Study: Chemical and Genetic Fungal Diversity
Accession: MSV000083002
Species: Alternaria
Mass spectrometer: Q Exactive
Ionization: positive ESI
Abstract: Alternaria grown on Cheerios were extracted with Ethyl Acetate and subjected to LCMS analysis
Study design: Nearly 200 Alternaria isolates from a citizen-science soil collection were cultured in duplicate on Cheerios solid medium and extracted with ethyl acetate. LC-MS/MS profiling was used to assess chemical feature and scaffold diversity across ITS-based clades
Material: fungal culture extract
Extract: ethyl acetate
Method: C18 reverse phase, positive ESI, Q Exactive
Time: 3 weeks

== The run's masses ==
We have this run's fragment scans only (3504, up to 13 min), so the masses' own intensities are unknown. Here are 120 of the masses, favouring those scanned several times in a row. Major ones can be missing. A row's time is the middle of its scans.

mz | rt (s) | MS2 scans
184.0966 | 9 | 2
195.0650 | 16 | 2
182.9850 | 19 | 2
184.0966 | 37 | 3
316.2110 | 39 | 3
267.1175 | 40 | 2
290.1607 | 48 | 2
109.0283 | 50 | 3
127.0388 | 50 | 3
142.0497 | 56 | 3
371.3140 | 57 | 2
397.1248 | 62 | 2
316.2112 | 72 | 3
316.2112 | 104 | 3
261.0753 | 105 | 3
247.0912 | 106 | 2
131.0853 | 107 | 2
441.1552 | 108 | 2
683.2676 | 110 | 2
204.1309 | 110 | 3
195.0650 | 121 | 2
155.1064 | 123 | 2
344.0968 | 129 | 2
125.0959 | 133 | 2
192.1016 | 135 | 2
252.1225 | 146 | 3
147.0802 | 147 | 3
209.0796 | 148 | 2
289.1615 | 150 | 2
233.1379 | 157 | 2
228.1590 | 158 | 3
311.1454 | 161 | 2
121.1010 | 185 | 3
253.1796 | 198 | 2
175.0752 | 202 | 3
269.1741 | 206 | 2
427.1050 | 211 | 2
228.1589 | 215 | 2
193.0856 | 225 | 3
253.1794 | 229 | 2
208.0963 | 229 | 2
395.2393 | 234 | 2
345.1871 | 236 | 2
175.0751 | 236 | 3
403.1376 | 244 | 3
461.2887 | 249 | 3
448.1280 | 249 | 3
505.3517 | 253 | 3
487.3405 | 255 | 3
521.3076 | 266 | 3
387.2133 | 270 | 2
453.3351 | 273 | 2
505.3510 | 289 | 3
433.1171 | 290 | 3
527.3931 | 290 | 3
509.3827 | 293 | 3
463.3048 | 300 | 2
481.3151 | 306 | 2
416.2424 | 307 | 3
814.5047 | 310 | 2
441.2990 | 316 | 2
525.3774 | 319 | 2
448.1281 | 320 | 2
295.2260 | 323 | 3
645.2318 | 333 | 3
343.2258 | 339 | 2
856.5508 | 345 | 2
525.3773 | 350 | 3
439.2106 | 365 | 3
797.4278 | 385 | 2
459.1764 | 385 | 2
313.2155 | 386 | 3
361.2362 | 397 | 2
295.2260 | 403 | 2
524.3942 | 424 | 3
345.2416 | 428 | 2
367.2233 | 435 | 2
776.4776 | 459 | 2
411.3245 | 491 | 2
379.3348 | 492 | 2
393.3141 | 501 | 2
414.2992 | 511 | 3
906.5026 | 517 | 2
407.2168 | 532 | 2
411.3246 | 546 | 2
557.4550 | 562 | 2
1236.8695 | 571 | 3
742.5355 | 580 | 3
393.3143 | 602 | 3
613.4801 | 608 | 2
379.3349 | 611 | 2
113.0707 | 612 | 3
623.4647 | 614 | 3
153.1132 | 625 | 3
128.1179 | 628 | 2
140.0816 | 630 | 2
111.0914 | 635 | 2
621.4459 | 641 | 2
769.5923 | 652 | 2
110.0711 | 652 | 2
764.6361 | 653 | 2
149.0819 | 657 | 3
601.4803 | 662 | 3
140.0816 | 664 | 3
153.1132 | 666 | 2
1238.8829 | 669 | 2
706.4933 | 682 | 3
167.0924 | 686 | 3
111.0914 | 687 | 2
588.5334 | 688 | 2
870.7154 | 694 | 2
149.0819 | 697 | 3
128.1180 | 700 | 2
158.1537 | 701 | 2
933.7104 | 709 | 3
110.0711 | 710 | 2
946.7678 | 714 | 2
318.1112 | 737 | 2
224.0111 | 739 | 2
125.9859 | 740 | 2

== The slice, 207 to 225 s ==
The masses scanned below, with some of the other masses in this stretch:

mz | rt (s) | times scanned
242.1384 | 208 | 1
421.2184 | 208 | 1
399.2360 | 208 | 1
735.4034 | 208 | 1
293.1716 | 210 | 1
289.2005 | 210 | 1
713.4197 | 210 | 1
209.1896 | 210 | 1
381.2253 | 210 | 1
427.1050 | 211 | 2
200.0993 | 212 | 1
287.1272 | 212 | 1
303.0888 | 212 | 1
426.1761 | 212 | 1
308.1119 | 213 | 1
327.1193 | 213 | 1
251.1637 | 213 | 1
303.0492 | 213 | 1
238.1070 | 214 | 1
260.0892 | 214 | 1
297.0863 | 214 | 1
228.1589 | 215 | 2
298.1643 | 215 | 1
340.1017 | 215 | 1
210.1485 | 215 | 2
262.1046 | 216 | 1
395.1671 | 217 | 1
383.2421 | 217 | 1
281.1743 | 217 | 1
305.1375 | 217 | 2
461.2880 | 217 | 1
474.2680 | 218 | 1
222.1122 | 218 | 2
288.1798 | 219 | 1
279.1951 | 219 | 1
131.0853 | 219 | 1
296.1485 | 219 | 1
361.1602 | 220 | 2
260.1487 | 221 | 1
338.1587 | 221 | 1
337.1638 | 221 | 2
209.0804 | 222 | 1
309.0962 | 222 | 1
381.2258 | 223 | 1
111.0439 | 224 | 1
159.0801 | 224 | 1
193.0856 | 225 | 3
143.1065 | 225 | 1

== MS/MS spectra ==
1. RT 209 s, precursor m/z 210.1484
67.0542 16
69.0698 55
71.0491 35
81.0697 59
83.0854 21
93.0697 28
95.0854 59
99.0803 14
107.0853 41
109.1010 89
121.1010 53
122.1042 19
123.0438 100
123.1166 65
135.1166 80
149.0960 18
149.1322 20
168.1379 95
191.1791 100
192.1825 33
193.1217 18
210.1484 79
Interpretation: Composition C12H20NO2+; not identified further. Confidence 0.98.
Annotated peaks:
- 210.1484 C12H20NO2+ (precursor)
- 193.1217 C12H17O2+ loss of NH3
- 168.1379 C10H18NO+ loss of C2H2O
- 149.1322 C11H17+ loss of CH3NO2
- 149.0960 C10H13O+ loss of C2H7NO
- 135.1166 C10H15+ loss of C2H5NO2
- 123.1166 C9H15+ loss of C3H5NO2
- 123.0438 C7H7O2+ loss of C5H13N
- 109.1010 C8H13+ loss of C4H7NO2
- 107.0853 C8H11+ loss of C4H9NO2
- 99.0803 C6H11O+ loss of C6H9NO
- 95.0854 C7H11+ loss of C5H9NO2
- 93.0697 C7H9+ loss of C5H11NO2
- 83.0854 C6H11+ loss of C6H9NO2
- 81.0697 C6H9+ loss of C6H11NO2
- 71.0491 C4H7O+ loss of C8H13NO
- 69.0698 C5H9+ loss of C7H11NO2
- 67.0542 C5H7+ loss of C7H13NO2

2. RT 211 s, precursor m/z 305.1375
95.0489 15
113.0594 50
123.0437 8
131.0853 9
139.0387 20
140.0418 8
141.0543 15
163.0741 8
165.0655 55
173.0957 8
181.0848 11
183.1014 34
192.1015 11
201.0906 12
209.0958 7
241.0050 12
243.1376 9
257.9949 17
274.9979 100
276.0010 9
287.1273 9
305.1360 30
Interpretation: Ion formula probably C17H21O5+. Much of the strong signal is not assigned to this ion.

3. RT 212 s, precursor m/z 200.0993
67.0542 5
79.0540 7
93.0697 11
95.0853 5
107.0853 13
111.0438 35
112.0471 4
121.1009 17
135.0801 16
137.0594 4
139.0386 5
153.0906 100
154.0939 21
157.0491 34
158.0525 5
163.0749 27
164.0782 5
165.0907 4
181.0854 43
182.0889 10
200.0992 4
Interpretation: Ion C10H15O4+, likely [M+H]+ of C10H14O4; structure open. What was isolated is the M+1 isotope of that ion. Confidence 0.92.

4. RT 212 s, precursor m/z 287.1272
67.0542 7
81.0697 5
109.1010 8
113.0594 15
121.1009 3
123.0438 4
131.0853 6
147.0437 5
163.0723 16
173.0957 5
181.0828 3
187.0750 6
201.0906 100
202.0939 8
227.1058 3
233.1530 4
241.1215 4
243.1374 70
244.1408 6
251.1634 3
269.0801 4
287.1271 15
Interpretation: Composition C17H19O4+; not identified further. Confidence 0.93.
Annotated peaks:
- 287.1271 C17H19O4+ (precursor)
- 243.1374 C16H19O2+ loss of CO2
- 201.0906 C13H13O2+ loss of C4H6O2
- 187.0750 C12H11O2+ loss of C5H8O2
- 173.0957 C12H13O+ loss of C5H6O3
- 147.0437 C9H7O2+ loss of C8H12O2
- 131.0853 C10H11+ loss of C7H8O4
- 123.0438 C7H7O2+ loss of C10H12O2
- 113.0594 C6H9O2+ loss of C11H10O2
- 109.1010 C8H13+ loss of C9H6O4
- 81.0697 C6H9+
- 67.0542 C5H7+

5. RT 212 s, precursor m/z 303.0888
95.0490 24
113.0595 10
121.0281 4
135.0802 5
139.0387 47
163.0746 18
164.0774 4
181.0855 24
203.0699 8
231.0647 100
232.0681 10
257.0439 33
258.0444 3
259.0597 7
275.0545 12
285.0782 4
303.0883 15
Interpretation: Ion formula probably C13H19O6S+. This ion alone may not settle the call. Confidence 0.51.
Annotated peaks:
- 303.0883 C13H19O6S+ (precursor)
- 231.0647 C13H11O4+
- 203.0699 C12H11O3+
- 181.0855 C10H13O3+ loss of C3H6O3S
- 163.0746 C10H11O2+ loss of C3H8O4S
- 139.0387 C7H7O3+ loss of C6H12O3S
- 135.0802 C9H11O+ loss of C4H8O5S
- 113.0595 C6H9O2+ loss of C7H10O4S
- 95.0490 C6H7O+

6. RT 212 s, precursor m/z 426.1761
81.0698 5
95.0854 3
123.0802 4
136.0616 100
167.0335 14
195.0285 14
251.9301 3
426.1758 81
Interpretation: Ion C21H24N5O5+, likely [M+H]+ of C21H23N5O5; structure open. Confidence 0.88.
Chance of each structure for C21H23N5O5 [M+H]+:
- CC1CCCC(n2cnc3c(N)ncnc32)CC(=O)c2c(O)cc(O)cc2CC(=O)O1 (in silico) 0.17
- none of these 0.83
Annotated peaks:
- 426.1758 C21H24N5O5+ (precursor)
- 195.0285 C9H7O5+
- 167.0335 C8H7O4+
- 136.0616 C5H6N5+
- 81.0698 C6H9+

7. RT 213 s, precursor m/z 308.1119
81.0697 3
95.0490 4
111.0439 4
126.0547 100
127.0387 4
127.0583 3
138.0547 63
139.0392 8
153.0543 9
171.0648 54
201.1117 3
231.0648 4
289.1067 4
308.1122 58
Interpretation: Ion C15H18NO6+, likely [M+H]+ of C15H17NO6; structure open. Confidence 0.84.
Annotated peaks:
- 308.1122 C15H18NO6+ (precursor)
- 231.0648 C13H11O4+ loss of C2H7NO2
- 171.0648 C8H11O4+ loss of C7H7NO2
- 153.0543 C8H9O3+ loss of C7H9NO3
- 139.0392 C7H7O3+ loss of C8H11NO3
- 138.0547 C7H8NO2+ loss of C8H10O4
- 127.0387 C6H7O3+ loss of C9H11NO3
- 126.0547 C6H8NO2+ loss of C9H10O4

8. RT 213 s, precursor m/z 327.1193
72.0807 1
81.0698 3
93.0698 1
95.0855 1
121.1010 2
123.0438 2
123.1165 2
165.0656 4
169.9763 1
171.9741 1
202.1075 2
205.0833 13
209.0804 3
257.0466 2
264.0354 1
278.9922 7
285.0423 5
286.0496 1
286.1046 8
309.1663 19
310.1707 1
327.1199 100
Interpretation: By mass alone: 123.1165 C9H15+, 123.0438 C7H7O2+, 95.0855 C7H11+, 93.0698 C7H9+, 81.0698 C6H9+, 72.0807 C4H10N+. No formula scored well. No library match.

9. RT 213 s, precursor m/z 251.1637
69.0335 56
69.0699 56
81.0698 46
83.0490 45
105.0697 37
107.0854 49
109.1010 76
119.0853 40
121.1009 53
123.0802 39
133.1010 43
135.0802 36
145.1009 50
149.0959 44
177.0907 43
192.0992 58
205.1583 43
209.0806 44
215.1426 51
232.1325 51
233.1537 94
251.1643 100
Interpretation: Composition C15H23O3+; not identified further. Confidence 1.00.
Annotated peaks:
- 251.1643 C15H23O3+ (precursor)
- 233.1537 C15H21O2+ loss of H2O
- 215.1426 C15H19O+ loss of 2 H2O
- 205.1583 C14H21O+ loss of CH2O2
- 177.0907 C11H13O2+ loss of C4H10O
- 149.0959 C10H13O+ loss of C5H10O2
- 145.1009 C11H13+ loss of C4H10O3
- 135.0802 C9H11O+ loss of C6H12O2
- 133.1010 C10H13+ loss of C5H10O3
- 123.0802 C8H11O+ loss of C7H12O2
- 119.0853 C9H11+ loss of C6H12O3
- 109.1010 C8H13+ loss of C7H10O3
- 107.0854 C8H11+ loss of C7H12O3
- 105.0697 C8H9+ loss of C7H14O3
- 83.0490 C5H7O+ loss of C10H16O2
- 81.0698 C6H9+ loss of C9H14O3
- 69.0699 C5H9+ loss of C10H14O3
- 69.0335 C4H5O+ loss of C11H18O2

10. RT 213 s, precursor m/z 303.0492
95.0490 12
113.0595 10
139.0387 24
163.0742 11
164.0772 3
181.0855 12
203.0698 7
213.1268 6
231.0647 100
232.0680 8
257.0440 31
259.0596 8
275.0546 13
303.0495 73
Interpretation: Composition C15H11O7+; not identified further. Confidence 1.00.
Annotated peaks:
- 303.0495 C15H11O7+ (precursor)
- 275.0546 C14H11O6+ loss of CO
- 259.0596 C14H11O5+ loss of CO2
- 257.0440 C14H9O5+ loss of CH2O2
- 231.0647 C13H11O4+ loss of C2O3
- 203.0698 C12H11O3+ loss of C3O4
- 139.0387 C7H7O3+ loss of C8H4O4

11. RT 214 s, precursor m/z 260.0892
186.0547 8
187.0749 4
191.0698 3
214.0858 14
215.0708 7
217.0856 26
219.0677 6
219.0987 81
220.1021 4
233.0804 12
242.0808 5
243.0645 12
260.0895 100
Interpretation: Ion formula probably C12H15NNaO4+. This ion alone may not settle the call.

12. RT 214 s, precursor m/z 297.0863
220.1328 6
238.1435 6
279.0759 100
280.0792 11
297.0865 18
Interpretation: Ion C16H13N2O4+, likely [M+H]+ of C16H12N2O4; structure open. Confidence 0.73.
Chance of each structure for C16H12N2O4 [M+H]+:
- 3-hydroxy-3-(3-hydroxy-2-oxo-1H-indol-3-yl)-1H-indol-2-one, O=C1Nc2ccccc2C1(O)C1(O)C(=O)Nc2ccccc21 0.13
- none of these 0.87
Annotated peaks:
- 297.0865 C16H13N2O4+ (precursor)
- 279.0759 C16H11N2O3+ loss of H2O

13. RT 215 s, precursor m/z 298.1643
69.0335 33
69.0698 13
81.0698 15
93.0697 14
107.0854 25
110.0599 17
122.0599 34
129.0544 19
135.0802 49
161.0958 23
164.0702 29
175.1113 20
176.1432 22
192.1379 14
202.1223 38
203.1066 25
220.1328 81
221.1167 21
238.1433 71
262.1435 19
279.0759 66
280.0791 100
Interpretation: Composition C15H24NO5+; not identified further. Confidence 1.00.
Annotated peaks:
- 262.1435 C15H20NO3+ loss of 2 H2O
- 238.1433 C13H20NO3+ loss of C2H4O2
- 221.1167 C13H17O3+ loss of C2H7NO2
- 220.1328 C13H18NO2+ loss of C2H6O3
- 203.1066 C13H15O2+
- 202.1223 C13H16NO+
- 192.1379 C12H18NO+ loss of C3H6O4
- 176.1432 C12H18N+ loss of C3H6O5
- 175.1113 C12H15O+ loss of C3H9NO4
- 164.0702 C9H10NO2+ loss of C6H14O3
- 161.0958 C11H13O+ loss of C4H11NO4
- 135.0802 C9H11O+ loss of C6H13NO4
- 129.0544 C6H9O3+ loss of C9H15NO2
- 122.0599 C7H8NO+ loss of C8H16O4
- 110.0599 C6H8NO+ loss of C9H16O4
- 107.0854 C8H11+ loss of C7H13NO5
- 93.0697 C7H9+
- 81.0698 C6H9+
- 69.0698 C5H9+
- 69.0335 C4H5O+

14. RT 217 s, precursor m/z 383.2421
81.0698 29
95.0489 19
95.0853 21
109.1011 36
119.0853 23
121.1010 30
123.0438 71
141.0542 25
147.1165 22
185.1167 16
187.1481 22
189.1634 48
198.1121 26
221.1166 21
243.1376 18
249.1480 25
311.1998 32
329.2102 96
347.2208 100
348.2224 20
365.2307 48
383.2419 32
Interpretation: Composition C21H35O6+; not identified further. Confidence 1.00. Class: Prenol lipids.
Annotated peaks:
- 383.2419 C21H35O6+ (precursor)
- 365.2307 C21H33O5+ loss of H2O
- 347.2208 C21H31O4+ loss of 2 H2O
- 329.2102 C21H29O3+ loss of 3 H2O
- 311.1998 C21H27O2+
- 249.1480 C15H21O3+ loss of C6H14O3
- 221.1166 C13H17O3+ loss of C8H18O3
- 189.1634 C14H21+ loss of C7H14O6
- 187.1481 C14H19+ loss of C7H16O6
- 185.1167 C10H17O3+ loss of C11H18O3
- 147.1165 C11H15+
- 141.0542 C7H9O3+
- 123.0438 C7H7O2+
- 119.0853 C9H11+
- 109.1011 C8H13+
- 95.0853 C7H11+
- 95.0489 C6H7O+
- 81.0698 C6H9+

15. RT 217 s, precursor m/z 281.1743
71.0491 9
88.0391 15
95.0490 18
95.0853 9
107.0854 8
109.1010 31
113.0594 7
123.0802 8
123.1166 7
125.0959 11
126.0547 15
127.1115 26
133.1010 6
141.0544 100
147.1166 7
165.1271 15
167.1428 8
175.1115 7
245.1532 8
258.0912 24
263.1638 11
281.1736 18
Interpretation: Composition C16H25O4+; not identified further. Confidence 1.00.
Annotated peaks:
- 281.1736 C16H25O4+ (precursor)
- 263.1638 C16H23O3+ loss of H2O
- 245.1532 C16H21O2+ loss of 2 H2O
- 175.1115 C12H15O+ loss of C4H10O3
- 167.1428 C11H19O+ loss of C5H6O3
- 165.1271 C11H17O+ loss of C5H8O3
- 147.1166 C11H15+ loss of C5H10O4
- 141.0544 C7H9O3+ loss of C9H16O
- 133.1010 C10H13+ loss of C6H12O4
- 127.1115 C8H15O+ loss of C8H10O3
- 125.0959 C8H13O+ loss of C8H12O3
- 123.1166 C9H15+ loss of C7H10O4
- 123.0802 C8H11O+ loss of C8H14O3
- 113.0594 C6H9O2+ loss of C10H16O2
- 109.1010 C8H13+ loss of C8H12O4
- 107.0854 C8H11+ loss of C8H14O4
- 95.0853 C7H11+ loss of C9H14O4
- 95.0490 C6H7O+ loss of C10H18O3
- 71.0491 C4H7O+

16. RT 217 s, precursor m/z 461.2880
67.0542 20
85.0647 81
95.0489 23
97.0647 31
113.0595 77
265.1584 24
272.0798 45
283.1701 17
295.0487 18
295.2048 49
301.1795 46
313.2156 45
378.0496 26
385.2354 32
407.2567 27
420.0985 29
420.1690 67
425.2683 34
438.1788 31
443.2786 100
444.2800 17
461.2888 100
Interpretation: Ion C27H41O6+, likely [M+H]+ of C27H40O6; structure open. Confidence 0.87.
Annotated peaks:
- 461.2888 C27H41O6+ (precursor)
- 443.2786 C27H39O5+ loss of H2O
- 425.2683 C27H37O4+ loss of 2 H2O
- 407.2567 C27H35O3+ loss of 3 H2O
- 385.2354 C24H33O4+ loss of C3H8O2
- 313.2156 C21H29O2+ loss of C6H12O4
- 301.1795 C19H25O3+ loss of C8H16O3
- 295.2048 C21H27O+ loss of C6H14O5
- 113.0595 C6H9O2+
- 97.0647 C6H9O+
- 95.0489 C6H7O+
- 85.0647 C5H9O+
- 67.0542 C5H7+

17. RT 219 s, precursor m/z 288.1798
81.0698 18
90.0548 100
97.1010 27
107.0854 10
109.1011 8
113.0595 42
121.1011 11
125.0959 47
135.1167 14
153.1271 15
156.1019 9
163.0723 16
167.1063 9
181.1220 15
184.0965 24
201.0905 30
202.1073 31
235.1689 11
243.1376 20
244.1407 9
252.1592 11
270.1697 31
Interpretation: Ion C14H26NO5+, likely [M+H]+ of C14H25NO5; structure open. Confidence 0.93. Class: Carboxylic acids and derivatives.
Annotated peaks:
- 270.1697 C14H24NO4+ loss of H2O
- 252.1592 C14H22NO3+ loss of 2 H2O
- 202.1073 C9H16NO4+ loss of C5H10O
- 184.0965 C9H14NO3+ loss of C5H12O2
- 181.1220 C11H17O2+ loss of C3H9NO3
- 167.1063 C10H15O2+ loss of C4H11NO3
- 156.1019 C8H14NO2+ loss of C6H12O3
- 153.1271 C10H17O+ loss of C4H9NO4
- 135.1167 C10H15+ loss of C4H11NO5
- 125.0959 C8H13O+ loss of C6H13NO4
- 113.0595 C6H9O2+ loss of C8H17NO3
- 109.1011 C8H13+ loss of C6H13NO5
- 107.0854 C8H11+ loss of C6H15NO5
- 97.1010 C7H13+ loss of C7H13NO5
- 90.0548 C3H8NO2+ loss of C11H18O3
- 81.0698 C6H9+

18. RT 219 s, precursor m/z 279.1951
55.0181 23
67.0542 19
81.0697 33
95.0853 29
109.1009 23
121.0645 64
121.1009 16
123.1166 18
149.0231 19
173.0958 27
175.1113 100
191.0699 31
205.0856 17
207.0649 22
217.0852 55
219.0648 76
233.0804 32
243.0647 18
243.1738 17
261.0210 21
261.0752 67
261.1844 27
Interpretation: Composition C17H27O3+; not identified further. Confidence 0.99.
Annotated peaks:
- 261.1844 C17H25O2+ loss of H2O
- 243.1738 C17H23O+ loss of 2 H2O
- 175.1113 C12H15O+ loss of C5H12O2
- 123.1166 C9H15+ loss of C8H12O3
- 121.0645 C8H9O+ loss of C9H18O2
- 109.1009 C8H13+ loss of C9H14O3
- 95.0853 C7H11+ loss of C10H16O3
- 81.0697 C6H9+ loss of C11H18O3
- 67.0542 C5H7+
- 55.0181 C3H3O+

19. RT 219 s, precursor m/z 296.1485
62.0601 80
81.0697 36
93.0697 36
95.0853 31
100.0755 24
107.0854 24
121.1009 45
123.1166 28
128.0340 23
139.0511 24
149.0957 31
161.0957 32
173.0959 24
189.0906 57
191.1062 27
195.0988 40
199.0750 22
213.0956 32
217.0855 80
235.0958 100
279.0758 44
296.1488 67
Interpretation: Ion C15H22NO5+, likely [M+H]+ of C15H21NO5; structure open. Confidence 0.82.
Annotated peaks:
- 296.1488 C15H22NO5+ (precursor)
- 235.0958 C13H15O4+ loss of C2H7NO
- 217.0855 C13H13O3+
- 199.0750 C13H11O2+
- 191.1062 C12H15O2+ loss of C3H7NO3
- 189.0906 C12H13O2+ loss of C3H9NO3
- 173.0959 C12H13O+ loss of C3H9NO4
- 161.0957 C11H13O+ loss of C4H9NO4
- 149.0957 C10H13O+ loss of C5H9NO4
- 128.0340 C5H6NO3+ loss of C10H16O2
- 123.1166 C9H15+ loss of C6H7NO5
- 107.0854 C8H11+ loss of C7H11NO5
- 100.0755 C5H10NO+ loss of C10H12O4
- 95.0853 C7H11+
- 93.0697 C7H9+
- 81.0697 C6H9+
- 62.0601 C2H8NO+

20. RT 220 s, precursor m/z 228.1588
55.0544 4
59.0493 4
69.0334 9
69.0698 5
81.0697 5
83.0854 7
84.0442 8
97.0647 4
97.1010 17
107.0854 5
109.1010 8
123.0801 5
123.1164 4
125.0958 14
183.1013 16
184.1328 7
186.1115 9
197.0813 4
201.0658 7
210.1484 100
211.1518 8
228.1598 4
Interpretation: Ion C12H22NO3+, likely [M+H]+ of C12H21NO3; structure open. Confidence 0.75.
Annotated peaks:
- 228.1598 C12H22NO3+ (precursor)
- 210.1484 C12H20NO2+ loss of H2O
- 186.1115 C9H16NO3+ loss of C3H6
- 184.1328 C10H18NO2+ loss of C2H4O
- 183.1013 C10H15O3+ loss of C2H7N
- 125.0958 C8H13O+ loss of C4H9NO2
- 123.0801 C8H11O+ loss of C4H11NO2
- 109.1010 C8H13+ loss of C4H9NO3
- 107.0854 C8H11+ loss of C4H11NO3
- 97.1010 C7H13+ loss of C5H9NO3
- 84.0442 C4H6NO+ loss of C8H16O2
- 83.0854 C6H11+ loss of C6H11NO3
- 81.0697 C6H9+ loss of C6H13NO3
- 69.0698 C5H9+ loss of C7H13NO3
- 69.0334 C4H5O+ loss of C8H17NO2

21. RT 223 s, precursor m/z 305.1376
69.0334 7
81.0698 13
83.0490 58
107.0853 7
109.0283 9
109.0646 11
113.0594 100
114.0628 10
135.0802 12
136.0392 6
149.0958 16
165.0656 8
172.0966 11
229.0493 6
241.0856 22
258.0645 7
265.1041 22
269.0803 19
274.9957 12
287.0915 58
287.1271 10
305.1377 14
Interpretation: Composition C17H21O5+; not identified further. Confidence 0.91.
Annotated peaks:
- 305.1377 C17H21O5+ (precursor)
- 287.1271 C17H19O4+ loss of H2O
- 241.0856 C15H13O3+
- 149.0958 C10H13O+ loss of C7H8O4
- 135.0802 C9H11O+ loss of C8H10O4
- 113.0594 C6H9O2+ loss of C11H12O3
- 109.0646 C7H9O+ loss of C10H12O4
- 109.0283 C6H5O2+ loss of C11H16O3
- 107.0853 C8H11+ loss of C9H10O5
- 83.0490 C5H7O+
- 81.0698 C6H9+
- 69.0334 C4H5O+

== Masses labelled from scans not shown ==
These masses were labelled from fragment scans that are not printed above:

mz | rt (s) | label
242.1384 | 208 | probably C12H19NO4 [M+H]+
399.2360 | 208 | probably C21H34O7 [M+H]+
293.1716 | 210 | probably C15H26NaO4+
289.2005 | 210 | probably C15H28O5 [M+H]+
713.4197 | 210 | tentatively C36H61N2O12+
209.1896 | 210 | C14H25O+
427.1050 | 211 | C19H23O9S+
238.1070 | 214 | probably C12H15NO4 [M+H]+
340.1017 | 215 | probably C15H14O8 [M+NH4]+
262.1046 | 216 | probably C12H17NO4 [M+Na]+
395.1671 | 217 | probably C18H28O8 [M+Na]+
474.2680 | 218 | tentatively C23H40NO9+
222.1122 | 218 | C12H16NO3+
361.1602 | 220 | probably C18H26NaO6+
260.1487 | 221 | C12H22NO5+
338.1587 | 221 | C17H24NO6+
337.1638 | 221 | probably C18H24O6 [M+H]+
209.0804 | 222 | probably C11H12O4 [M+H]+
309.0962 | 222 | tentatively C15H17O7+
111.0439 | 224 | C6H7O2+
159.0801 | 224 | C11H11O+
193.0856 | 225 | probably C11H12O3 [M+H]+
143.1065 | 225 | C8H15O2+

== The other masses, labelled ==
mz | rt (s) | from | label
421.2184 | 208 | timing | probably [M+Na]+ of the molecule that gives 399.2360 (C21H34O7)
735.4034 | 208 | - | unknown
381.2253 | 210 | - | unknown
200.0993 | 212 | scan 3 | perhaps an isotope peak of C10H15O4+
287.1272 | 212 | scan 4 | C17H19O4+
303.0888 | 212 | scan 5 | tentatively C13H19O6S+
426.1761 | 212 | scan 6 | probably C21H23N5O5 [M+H]+
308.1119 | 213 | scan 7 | probably C15H17NO6 [M+H]+
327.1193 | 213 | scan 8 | unknown
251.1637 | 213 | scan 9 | C15H23O3+
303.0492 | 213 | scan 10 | C15H11O7+
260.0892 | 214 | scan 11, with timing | probably [M+Na]+ of the molecule that gives 238.1070 (C12H15NO4)
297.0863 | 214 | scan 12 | probably C16H12N2O4 [M+H]+
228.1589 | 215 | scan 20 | probably C12H21NO3 [M+H]+
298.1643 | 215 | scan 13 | C15H24NO5+
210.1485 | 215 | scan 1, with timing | probably [M+H-H2O]+ of the molecule that gives 228.1589 (C12H21NO3)
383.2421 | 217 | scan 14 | C21H35O6+
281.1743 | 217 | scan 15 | C16H25O4+
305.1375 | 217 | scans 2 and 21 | tentatively C17H21O5+ (the spectrum may be mixed)
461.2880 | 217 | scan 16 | probably C27H40O6 [M+H]+
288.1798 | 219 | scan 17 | probably C14H25NO5 [M+H]+
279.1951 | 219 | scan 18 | C17H27O3+
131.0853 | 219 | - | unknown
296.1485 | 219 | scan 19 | probably C15H21NO5 [M+H]+
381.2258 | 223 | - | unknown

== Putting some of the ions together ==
- At 208 s, 2 masses probably come from one molecule, C21H34O7: 399.2360 [M+H]+ and 421.2184 [M+Na]+.
- At 214 s, 2 masses probably come from one molecule, C12H15NO4: 238.1070 [M+H]+ and 260.0892 [M+Na]+.
- At 215 s, 2 masses probably come from one molecule, C12H21NO3: 228.1589 [M+H]+ and 210.1485 [M+H-H2O]+.